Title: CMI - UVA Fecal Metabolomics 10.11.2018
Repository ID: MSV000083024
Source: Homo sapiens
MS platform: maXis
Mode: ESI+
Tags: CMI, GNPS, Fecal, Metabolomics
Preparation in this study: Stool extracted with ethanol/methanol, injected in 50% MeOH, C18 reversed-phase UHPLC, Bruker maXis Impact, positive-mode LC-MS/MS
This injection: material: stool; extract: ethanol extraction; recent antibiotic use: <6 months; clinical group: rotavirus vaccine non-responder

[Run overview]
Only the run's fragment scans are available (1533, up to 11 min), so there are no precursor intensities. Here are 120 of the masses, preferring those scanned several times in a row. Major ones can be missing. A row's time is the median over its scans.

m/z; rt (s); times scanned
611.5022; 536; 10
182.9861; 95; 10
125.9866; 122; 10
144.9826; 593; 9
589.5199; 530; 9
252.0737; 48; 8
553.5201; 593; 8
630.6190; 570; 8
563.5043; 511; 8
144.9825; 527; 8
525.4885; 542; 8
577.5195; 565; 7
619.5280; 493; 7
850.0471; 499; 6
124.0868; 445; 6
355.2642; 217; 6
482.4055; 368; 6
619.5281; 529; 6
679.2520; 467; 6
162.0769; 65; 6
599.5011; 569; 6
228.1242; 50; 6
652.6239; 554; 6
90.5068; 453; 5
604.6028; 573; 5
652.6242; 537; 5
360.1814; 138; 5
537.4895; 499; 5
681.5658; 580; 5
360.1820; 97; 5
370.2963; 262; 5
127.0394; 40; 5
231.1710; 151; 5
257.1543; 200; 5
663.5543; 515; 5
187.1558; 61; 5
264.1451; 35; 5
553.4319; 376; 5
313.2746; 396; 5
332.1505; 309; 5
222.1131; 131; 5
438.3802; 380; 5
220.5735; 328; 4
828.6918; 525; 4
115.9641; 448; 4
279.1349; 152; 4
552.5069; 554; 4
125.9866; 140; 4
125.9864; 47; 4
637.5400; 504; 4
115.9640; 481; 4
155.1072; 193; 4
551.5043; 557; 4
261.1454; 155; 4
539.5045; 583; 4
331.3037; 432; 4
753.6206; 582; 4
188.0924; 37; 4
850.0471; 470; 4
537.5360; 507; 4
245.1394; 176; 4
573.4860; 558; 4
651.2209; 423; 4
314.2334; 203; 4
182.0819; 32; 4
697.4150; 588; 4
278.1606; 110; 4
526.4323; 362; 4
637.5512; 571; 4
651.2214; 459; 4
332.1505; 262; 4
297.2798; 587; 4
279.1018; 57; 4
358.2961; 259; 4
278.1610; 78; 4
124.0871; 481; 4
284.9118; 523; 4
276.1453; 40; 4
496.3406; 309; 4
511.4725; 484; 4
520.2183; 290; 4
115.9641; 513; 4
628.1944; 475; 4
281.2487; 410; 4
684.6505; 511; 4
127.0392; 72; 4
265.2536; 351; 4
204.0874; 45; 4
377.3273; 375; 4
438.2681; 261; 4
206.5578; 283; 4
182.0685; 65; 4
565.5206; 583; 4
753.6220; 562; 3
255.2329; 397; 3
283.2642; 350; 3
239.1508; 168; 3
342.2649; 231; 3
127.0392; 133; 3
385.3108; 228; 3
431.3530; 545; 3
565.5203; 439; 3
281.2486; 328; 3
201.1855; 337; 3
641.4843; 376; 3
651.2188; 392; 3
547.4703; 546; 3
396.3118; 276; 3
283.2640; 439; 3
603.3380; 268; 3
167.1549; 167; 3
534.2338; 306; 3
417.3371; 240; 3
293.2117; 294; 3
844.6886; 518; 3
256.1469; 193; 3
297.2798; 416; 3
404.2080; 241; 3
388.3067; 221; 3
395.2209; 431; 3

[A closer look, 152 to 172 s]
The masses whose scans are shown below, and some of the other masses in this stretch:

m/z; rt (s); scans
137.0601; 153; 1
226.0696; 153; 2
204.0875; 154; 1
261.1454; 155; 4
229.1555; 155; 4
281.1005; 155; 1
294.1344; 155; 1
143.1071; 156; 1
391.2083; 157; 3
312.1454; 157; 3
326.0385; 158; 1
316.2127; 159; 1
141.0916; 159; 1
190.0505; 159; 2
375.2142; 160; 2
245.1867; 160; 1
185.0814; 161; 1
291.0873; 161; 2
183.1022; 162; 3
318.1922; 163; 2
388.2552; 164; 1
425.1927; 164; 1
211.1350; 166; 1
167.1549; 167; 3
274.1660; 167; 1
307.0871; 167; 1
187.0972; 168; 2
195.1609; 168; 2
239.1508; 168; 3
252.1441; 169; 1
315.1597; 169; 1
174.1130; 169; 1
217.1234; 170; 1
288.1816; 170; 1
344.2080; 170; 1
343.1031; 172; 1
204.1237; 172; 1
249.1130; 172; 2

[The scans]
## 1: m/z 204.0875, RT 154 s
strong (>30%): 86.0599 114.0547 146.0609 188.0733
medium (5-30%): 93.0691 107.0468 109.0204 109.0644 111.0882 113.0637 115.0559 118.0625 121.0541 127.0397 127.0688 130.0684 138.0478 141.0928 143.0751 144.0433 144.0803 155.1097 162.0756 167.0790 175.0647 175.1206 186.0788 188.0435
The ion is C8H14NO5+.
Peaks: 86.0599 = C4H8NO+; 93.0691 = C7H9+; 109.0644 = C7H9O+; 114.0547 = C5H8NO2+; 127.0397 = C6H7O3+; 162.0756 = C6H12NO4+

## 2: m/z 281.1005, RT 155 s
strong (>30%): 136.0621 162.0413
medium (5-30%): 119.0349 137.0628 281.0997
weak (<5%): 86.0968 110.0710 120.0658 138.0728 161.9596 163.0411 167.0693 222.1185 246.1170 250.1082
Tentatively 3-hydroxy-2-(7H-purin-6-ylcarbamoylamino)butanoic acid, CC(O)C(NC(=O)Nc1ncnc2nc[nH]c12)C(=O)O (C10H12N6O4, [M+H]+).
Candidates for C10H12N6O4 [M+H]+, with the chance of each: 3-hydroxy-2-(7H-purin-6-ylcarbamoylamino)butanoic acid, CC(O)C(NC(=O)Nc1ncnc2nc[nH]c12)C(=O)O: 0.65; not listed: 0.35
Peaks: 120.0658 = C4H10NO3+; 136.0621 = C5H6N5+; 162.0413 = C6H4N5O+; 281.0997 = C10H13N6O4+ (precursor)

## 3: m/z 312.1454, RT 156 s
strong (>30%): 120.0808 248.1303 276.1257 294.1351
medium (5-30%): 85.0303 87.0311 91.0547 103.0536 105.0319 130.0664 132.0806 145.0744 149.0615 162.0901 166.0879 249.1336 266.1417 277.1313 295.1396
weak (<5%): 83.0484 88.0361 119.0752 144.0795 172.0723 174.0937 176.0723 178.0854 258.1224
Ion C15H22NO6+, likely [M+H]+ of C15H21NO6; structure open. A better scan would help confirm this.
Candidates for C15H21NO6 [M+H]+, with the chance of each: CC1OC(O)(CNC(Cc2ccccc2)C(=O)O)C(O)C1O (in silico): 0.13; CC1OC(O)C(NC(Cc2ccccc2)C(=O)O)C(O)C1O (in silico): 0.03; not listed: 0.84
Peaks: 83.0484 = C5H7O+; 91.0547 = C7H7+; 103.0536 = C8H7+; 120.0808 = C8H10N+; 132.0806 = C9H10N+; 294.1351 = C15H20NO5+

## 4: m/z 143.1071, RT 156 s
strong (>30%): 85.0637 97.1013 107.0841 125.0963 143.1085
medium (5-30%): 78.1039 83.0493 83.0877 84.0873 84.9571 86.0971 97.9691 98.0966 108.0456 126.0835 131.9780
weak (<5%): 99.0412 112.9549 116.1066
Precursor loses H2O to 125.0963, CH2O2 to 97.1013. Fragments with one fitting formula: 125.0963 C8H13O+, 98.0966 C6H12N+, 97.1013 C7H13+, 86.0971 C5H12N+, 83.0493 C5H7O+. No formula scored well. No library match.

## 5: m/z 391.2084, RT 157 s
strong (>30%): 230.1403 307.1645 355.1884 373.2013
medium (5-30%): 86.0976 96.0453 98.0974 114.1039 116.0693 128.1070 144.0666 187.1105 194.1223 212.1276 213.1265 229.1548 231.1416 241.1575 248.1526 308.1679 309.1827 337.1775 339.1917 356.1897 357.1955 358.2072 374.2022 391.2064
Ion C17H31N2O8+, likely [M+H]+ of C17H30N2O8; structure open. A better scan would help confirm this.
Peaks: 96.0453 = C5H6NO+; 98.0974 = C6H12N+; 128.1070 = C7H14NO+; 144.0666 = C6H10NO3+; 212.1276 = C11H18NO3+; 229.1548 = C11H21N2O3+; 307.1645 = C16H23N2O4+; 309.1827 = C16H25N2O4+; 337.1775 = C17H25N2O5+; 355.1884 = C17H27N2O6+; 391.2064 = C17H31N2O8+ (precursor)

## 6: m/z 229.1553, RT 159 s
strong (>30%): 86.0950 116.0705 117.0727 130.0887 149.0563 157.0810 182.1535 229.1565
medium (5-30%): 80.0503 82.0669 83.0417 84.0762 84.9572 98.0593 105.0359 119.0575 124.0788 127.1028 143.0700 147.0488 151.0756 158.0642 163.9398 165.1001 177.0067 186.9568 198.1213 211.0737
Ion formula probably C11H21N2O3+. Some main peaks are unassigned, so the spectrum may be mixed.

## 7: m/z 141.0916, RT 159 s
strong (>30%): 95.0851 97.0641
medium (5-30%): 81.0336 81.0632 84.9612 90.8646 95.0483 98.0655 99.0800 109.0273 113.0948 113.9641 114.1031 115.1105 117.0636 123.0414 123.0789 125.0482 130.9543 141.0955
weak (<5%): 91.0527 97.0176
The ion is C8H13O2+.
Peaks: 81.0336 = C5H5O+; 95.0851 = C7H11+; 97.0641 = C6H9O+; 99.0800 = C6H11O+

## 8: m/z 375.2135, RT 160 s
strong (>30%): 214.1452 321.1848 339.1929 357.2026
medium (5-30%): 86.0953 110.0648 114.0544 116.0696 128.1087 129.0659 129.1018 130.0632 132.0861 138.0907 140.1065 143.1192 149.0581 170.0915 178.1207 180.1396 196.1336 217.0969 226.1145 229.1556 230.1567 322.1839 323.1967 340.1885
The ion is C17H31N2O7+. Possibly formed in the source.
Peaks: 114.0544 = C5H8NO2+; 129.0659 = C5H9N2O2+; 129.1018 = C6H13N2O+; 138.0907 = C8H12NO+; 140.1065 = C8H14NO+; 143.1192 = C7H15N2O+; 180.1396 = C11H18NO+; 196.1336 = C11H18NO2+; 214.1452 = C11H20NO3+; 229.1556 = C11H21N2O3+; 339.1929 = C17H27N2O5+; 357.2026 = C17H29N2O6+

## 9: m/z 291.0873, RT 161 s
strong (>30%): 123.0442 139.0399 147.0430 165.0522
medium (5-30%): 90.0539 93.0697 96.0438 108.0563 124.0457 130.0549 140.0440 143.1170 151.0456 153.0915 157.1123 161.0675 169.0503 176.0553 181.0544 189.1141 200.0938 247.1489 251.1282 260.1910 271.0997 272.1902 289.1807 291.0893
Tentatively epicatechin, Oc1cc(O)c2c(c1)OC(c1ccc(O)c(O)c1)C(O)C2 or a related isomer (C15H14O6, [M+H]+).

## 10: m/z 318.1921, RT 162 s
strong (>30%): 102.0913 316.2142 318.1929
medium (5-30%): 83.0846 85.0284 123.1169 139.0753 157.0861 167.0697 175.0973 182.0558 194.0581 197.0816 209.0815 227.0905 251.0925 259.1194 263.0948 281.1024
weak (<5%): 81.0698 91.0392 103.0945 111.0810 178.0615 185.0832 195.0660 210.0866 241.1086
Lipid: CAR 8:1;O2 (C15H27NO6, [M+H]+).
Peaks: 81.0698 = C6H9+; 85.0284 = C4H5O2+; 91.0392 = C3H7O3+; 102.0913 = C5H12NO+; 111.0810 = C7H11O+; 123.1169 = C9H15+; 139.0753 = C8H11O2+; 157.0861 = C8H13O3+; 167.0697 = C9H11O3+; 175.0973 = C8H15O4+; 241.1086 = C12H17O5+; 318.1929 = C15H28NO6+ (precursor)

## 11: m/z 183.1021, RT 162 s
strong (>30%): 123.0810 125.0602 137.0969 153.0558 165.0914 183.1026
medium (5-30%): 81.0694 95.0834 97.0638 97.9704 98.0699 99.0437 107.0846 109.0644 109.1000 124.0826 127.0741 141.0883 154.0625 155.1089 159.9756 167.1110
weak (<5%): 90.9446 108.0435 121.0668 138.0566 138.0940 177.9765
Ion C10H15O3+, likely [M+H]+ of C10H14O3; structure open.
Peaks: 81.0694 = C6H9+; 99.0437 = C5H7O2+; 109.0644 = C7H9O+; 123.0810 = C8H11O+; 125.0602 = C7H9O2+; 137.0969 = C9H13O+; 153.0558 = C8H9O3+; 154.0625 = C8H10O3+•; 165.0914 = C10H13O2+; 183.1026 = C10H15O3+ (precursor)

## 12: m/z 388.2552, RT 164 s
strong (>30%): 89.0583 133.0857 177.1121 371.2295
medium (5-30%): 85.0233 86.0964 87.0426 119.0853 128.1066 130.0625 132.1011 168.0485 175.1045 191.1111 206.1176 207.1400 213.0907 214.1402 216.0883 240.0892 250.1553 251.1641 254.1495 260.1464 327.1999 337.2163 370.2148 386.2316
[M+NH4]+ of C16H34O9, probably Octaethylene glycol, OCCOCCOCCOCCOCCOCCOCCOCCO.
Candidates for C16H34O9 [M+NH4]+, with the chance of each: Octaethylene glycol, OCCOCCOCCOCCOCCOCCOCCOCCO: 0.85; not listed: 0.15
Peaks: 119.0853 = C9H11+; 133.0857 = C6H13O3+ (*CCOCCOCCO); 177.1121 = C8H17O4+ (*CCOCCOCCOCCO); 206.1176 = C12H16NO2+; 371.2295 = C16H35O9+

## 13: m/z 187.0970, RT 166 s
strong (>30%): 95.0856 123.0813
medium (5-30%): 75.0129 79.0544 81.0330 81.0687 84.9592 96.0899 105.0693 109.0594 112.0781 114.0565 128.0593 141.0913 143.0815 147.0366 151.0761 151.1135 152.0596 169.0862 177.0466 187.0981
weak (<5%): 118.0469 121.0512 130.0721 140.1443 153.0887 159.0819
Ion C9H15O4+, likely [M+H]+ of C9H14O4; structure open.
Peaks: 79.0544 = C6H7+; 81.0330 = C5H5O+; 95.0856 = C7H11+; 105.0693 = C8H9+; 123.0813 = C8H11O+; 141.0913 = C8H13O2+; 151.0761 = C9H11O2+; 169.0862 = C9H13O3+; 187.0981 = C9H15O4+ (precursor)

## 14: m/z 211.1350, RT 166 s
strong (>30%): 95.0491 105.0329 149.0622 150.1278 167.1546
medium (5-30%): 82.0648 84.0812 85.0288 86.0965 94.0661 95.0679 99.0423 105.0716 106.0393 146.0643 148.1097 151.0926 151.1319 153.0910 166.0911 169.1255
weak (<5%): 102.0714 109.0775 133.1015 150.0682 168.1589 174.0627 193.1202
Fragments with one fitting formula: 150.1278 C10H16N+, 85.0288 C4H5O2+. No formula scored well. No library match.

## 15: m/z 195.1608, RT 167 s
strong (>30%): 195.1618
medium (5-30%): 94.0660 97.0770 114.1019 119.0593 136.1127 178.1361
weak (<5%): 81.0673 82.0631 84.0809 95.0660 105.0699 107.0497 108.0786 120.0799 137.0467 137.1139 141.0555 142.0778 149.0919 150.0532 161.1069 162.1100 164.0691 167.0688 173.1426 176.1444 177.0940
The ion is C10H19N4+. Possibly formed in the source.
Peaks: 84.0809 = C5H10N+; 94.0660 = C6H8N+; 97.0770 = C5H9N2+; 114.1019 = C5H12N3+; 136.1127 = C9H14N+; 195.1618 = C10H19N4+ (precursor)

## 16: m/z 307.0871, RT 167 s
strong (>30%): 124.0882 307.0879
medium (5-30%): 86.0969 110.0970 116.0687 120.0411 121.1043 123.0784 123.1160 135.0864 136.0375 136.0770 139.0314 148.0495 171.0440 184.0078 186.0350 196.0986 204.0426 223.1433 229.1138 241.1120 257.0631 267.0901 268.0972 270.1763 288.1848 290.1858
Ion C13H15N4O3S+, likely [M+H]+ of C13H14N4O3S; structure open.

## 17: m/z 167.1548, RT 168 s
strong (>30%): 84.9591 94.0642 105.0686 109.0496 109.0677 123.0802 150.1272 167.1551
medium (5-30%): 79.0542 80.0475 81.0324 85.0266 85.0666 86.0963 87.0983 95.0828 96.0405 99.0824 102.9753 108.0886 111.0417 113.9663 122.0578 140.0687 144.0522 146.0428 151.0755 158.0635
Ion formula probably C10H19N2+.

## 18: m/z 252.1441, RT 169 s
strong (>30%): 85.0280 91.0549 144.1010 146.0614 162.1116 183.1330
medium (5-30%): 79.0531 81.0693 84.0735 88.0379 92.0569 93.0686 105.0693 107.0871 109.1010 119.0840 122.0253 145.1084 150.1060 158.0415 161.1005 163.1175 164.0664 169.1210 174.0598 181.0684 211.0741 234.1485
Fragments with one fitting formula: 145.1084 C5H13N4O+, 91.0549 C7H7+. Often a marker: 91.0549 (benzyl or tropylium); isomers are possible. No formula scored well. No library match.

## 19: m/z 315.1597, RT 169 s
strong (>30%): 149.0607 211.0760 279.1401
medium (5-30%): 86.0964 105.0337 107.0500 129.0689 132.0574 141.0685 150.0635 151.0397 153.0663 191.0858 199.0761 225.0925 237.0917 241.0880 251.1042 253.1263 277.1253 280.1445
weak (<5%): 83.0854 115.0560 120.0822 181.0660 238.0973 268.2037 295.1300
Ion C19H23O4+, likely [M+H]+ of C19H22O4; structure open.
Candidates for C19H22O4 [M+H]+, with the chance of each: Oc1ccc2cc1Oc1ccc(cc1)CCC(O)CC(O)CC2: 0.11; not listed: 0.89
Peaks: 105.0337 = C7H5O+; 107.0500 = C7H7O+; 149.0607 = C9H9O2+; 151.0397 = C8H7O3+; 199.0761 = C13H11O2+; 211.0760 = C14H11O2+; 225.0925 = C15H13O2+; 237.0917 = C16H13O2+

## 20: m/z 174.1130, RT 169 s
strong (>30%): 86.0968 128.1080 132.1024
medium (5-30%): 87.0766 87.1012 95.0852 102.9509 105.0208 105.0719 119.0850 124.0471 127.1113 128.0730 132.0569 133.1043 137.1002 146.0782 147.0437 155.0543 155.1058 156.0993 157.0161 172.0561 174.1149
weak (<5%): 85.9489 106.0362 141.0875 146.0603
Tentatively N-acetyl-l-leucine, CC(=O)NC(CC(C)C)C(=O)O or a related isomer (C8H15NO3, [M+H]+). Likely class: Carboxylic acids and derivatives. A better scan would help confirm this.
Peaks: 86.0968 = C5H12N+; 95.0852 = C7H11+; 128.1080 = C7H14NO+; 132.1024 = C6H14NO2+

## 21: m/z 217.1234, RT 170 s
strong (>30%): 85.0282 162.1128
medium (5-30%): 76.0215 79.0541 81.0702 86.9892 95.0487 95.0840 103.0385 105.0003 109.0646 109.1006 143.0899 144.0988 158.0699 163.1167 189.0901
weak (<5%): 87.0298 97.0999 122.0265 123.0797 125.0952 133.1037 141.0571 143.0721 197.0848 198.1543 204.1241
Fragments with one fitting formula: 109.1006 C8H13+, 85.0282 C4H5O2+, 81.0702 C6H9+, 79.0541 C6H7+. No formula scored well. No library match.

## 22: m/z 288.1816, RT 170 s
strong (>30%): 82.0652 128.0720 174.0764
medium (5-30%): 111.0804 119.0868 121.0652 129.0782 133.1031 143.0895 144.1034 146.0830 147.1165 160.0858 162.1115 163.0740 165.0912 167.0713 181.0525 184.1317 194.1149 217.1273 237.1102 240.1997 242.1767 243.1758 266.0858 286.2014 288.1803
Ion C14H26NO5+, likely [M+H]+ of C14H25NO5; structure open. A better scan would help confirm this.
Peaks: 82.0652 = C5H8N+; 111.0804 = C7H11O+; 121.0652 = C8H9O+; 147.1165 = C11H15+; 174.0764 = C7H12NO4+; 242.1767 = C13H24NO3+; 288.1803 = C14H26NO5+ (precursor)

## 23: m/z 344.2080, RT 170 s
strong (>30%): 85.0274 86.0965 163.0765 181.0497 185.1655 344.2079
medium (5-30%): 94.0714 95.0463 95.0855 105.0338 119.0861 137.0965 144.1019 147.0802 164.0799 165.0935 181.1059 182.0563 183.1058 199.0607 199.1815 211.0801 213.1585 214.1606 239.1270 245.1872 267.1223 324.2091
Lipid: CAR 10:2;O2 (C17H29NO6, [M+H]+). The places of the oxygens and of any double bond are not determined.
Peaks: 86.0965 = C5H12N+; 95.0855 = C7H11+; 105.0338 = C7H5O+; 119.0861 = C9H11+; 137.0965 = C9H13O+; 144.1019 = C7H14NO2+; 147.0802 = C10H11O+; 163.0765 = C10H11O2+; 181.0497 = C9H9O4+; 199.0607 = C9H11O5+; 267.1223 = C14H19O5+; 344.2079 = C17H30NO6+ (precursor)

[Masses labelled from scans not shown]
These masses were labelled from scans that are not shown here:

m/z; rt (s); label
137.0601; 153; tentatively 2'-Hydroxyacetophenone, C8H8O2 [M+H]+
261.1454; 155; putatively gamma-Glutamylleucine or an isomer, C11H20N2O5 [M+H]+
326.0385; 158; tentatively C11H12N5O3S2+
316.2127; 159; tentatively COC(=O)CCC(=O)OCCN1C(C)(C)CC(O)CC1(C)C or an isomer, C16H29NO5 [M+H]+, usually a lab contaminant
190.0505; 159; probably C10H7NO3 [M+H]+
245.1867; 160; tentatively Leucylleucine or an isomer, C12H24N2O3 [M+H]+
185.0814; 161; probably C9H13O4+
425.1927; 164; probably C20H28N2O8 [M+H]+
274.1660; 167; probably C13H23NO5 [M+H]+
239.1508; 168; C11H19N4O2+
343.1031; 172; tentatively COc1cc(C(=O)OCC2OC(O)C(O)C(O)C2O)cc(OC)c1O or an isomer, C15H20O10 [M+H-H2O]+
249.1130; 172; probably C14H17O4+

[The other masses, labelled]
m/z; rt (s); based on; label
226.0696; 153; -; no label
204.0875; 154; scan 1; C8H14NO5+
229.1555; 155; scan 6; tentatively C11H21N2O3+ (the spectrum may be mixed)
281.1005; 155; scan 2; tentatively 3-hydroxy-2-(7H-purin-6-ylcarbamoylamino)butanoic acid, C10H12N6O4 [M+H]+
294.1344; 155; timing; probably [M+H-H2O]+ of the molecule that gives 312.1454 (C15H21NO6)
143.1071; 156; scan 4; no label
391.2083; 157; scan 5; probably C17H30N2O8 [M+H]+
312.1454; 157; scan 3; probably C15H21NO6 [M+H]+
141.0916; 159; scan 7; C8H13O2+
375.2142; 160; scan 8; C17H31N2O7+
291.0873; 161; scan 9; tentatively epicatechin or an isomer, C15H14O6 [M+H]+
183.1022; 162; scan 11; probably C10H14O3 [M+H]+
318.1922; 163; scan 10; CAR 8:1;O2, C15H27NO6 [M+H]+
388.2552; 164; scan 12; likely Octaethylene glycol, C16H34O9 [M+NH4]+, usually a lab contaminant
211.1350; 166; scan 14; no label
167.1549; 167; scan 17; tentatively C10H19N2+
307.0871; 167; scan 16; probably C13H14N4O3S [M+H]+
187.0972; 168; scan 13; probably C9H14O4 [M+H]+
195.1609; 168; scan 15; probably C10H19N4+
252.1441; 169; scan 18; no label
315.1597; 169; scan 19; probably C19H22O4 [M+H]+
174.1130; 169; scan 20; tentatively N-acetyl-l-leucine or an isomer, C8H15NO3 [M+H]+
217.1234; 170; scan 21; no label
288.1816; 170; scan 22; probably C14H25NO5 [M+H]+
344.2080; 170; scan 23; CAR 10:2;O2, C17H29NO6 [M+H]+
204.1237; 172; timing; probably [M+NH4]+ of the molecule that gives 187.0972 (C9H14O4)

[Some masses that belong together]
- At 157 s, 2 masses probably come from one molecule, C15H21NO6: 312.1454 [M+H]+ and 294.1344 [M+H-H2O]+.
- At 168 s, 2 masses probably come from one molecule, C9H14O4: 187.0972 [M+H]+ and 204.1237 [M+NH4]+.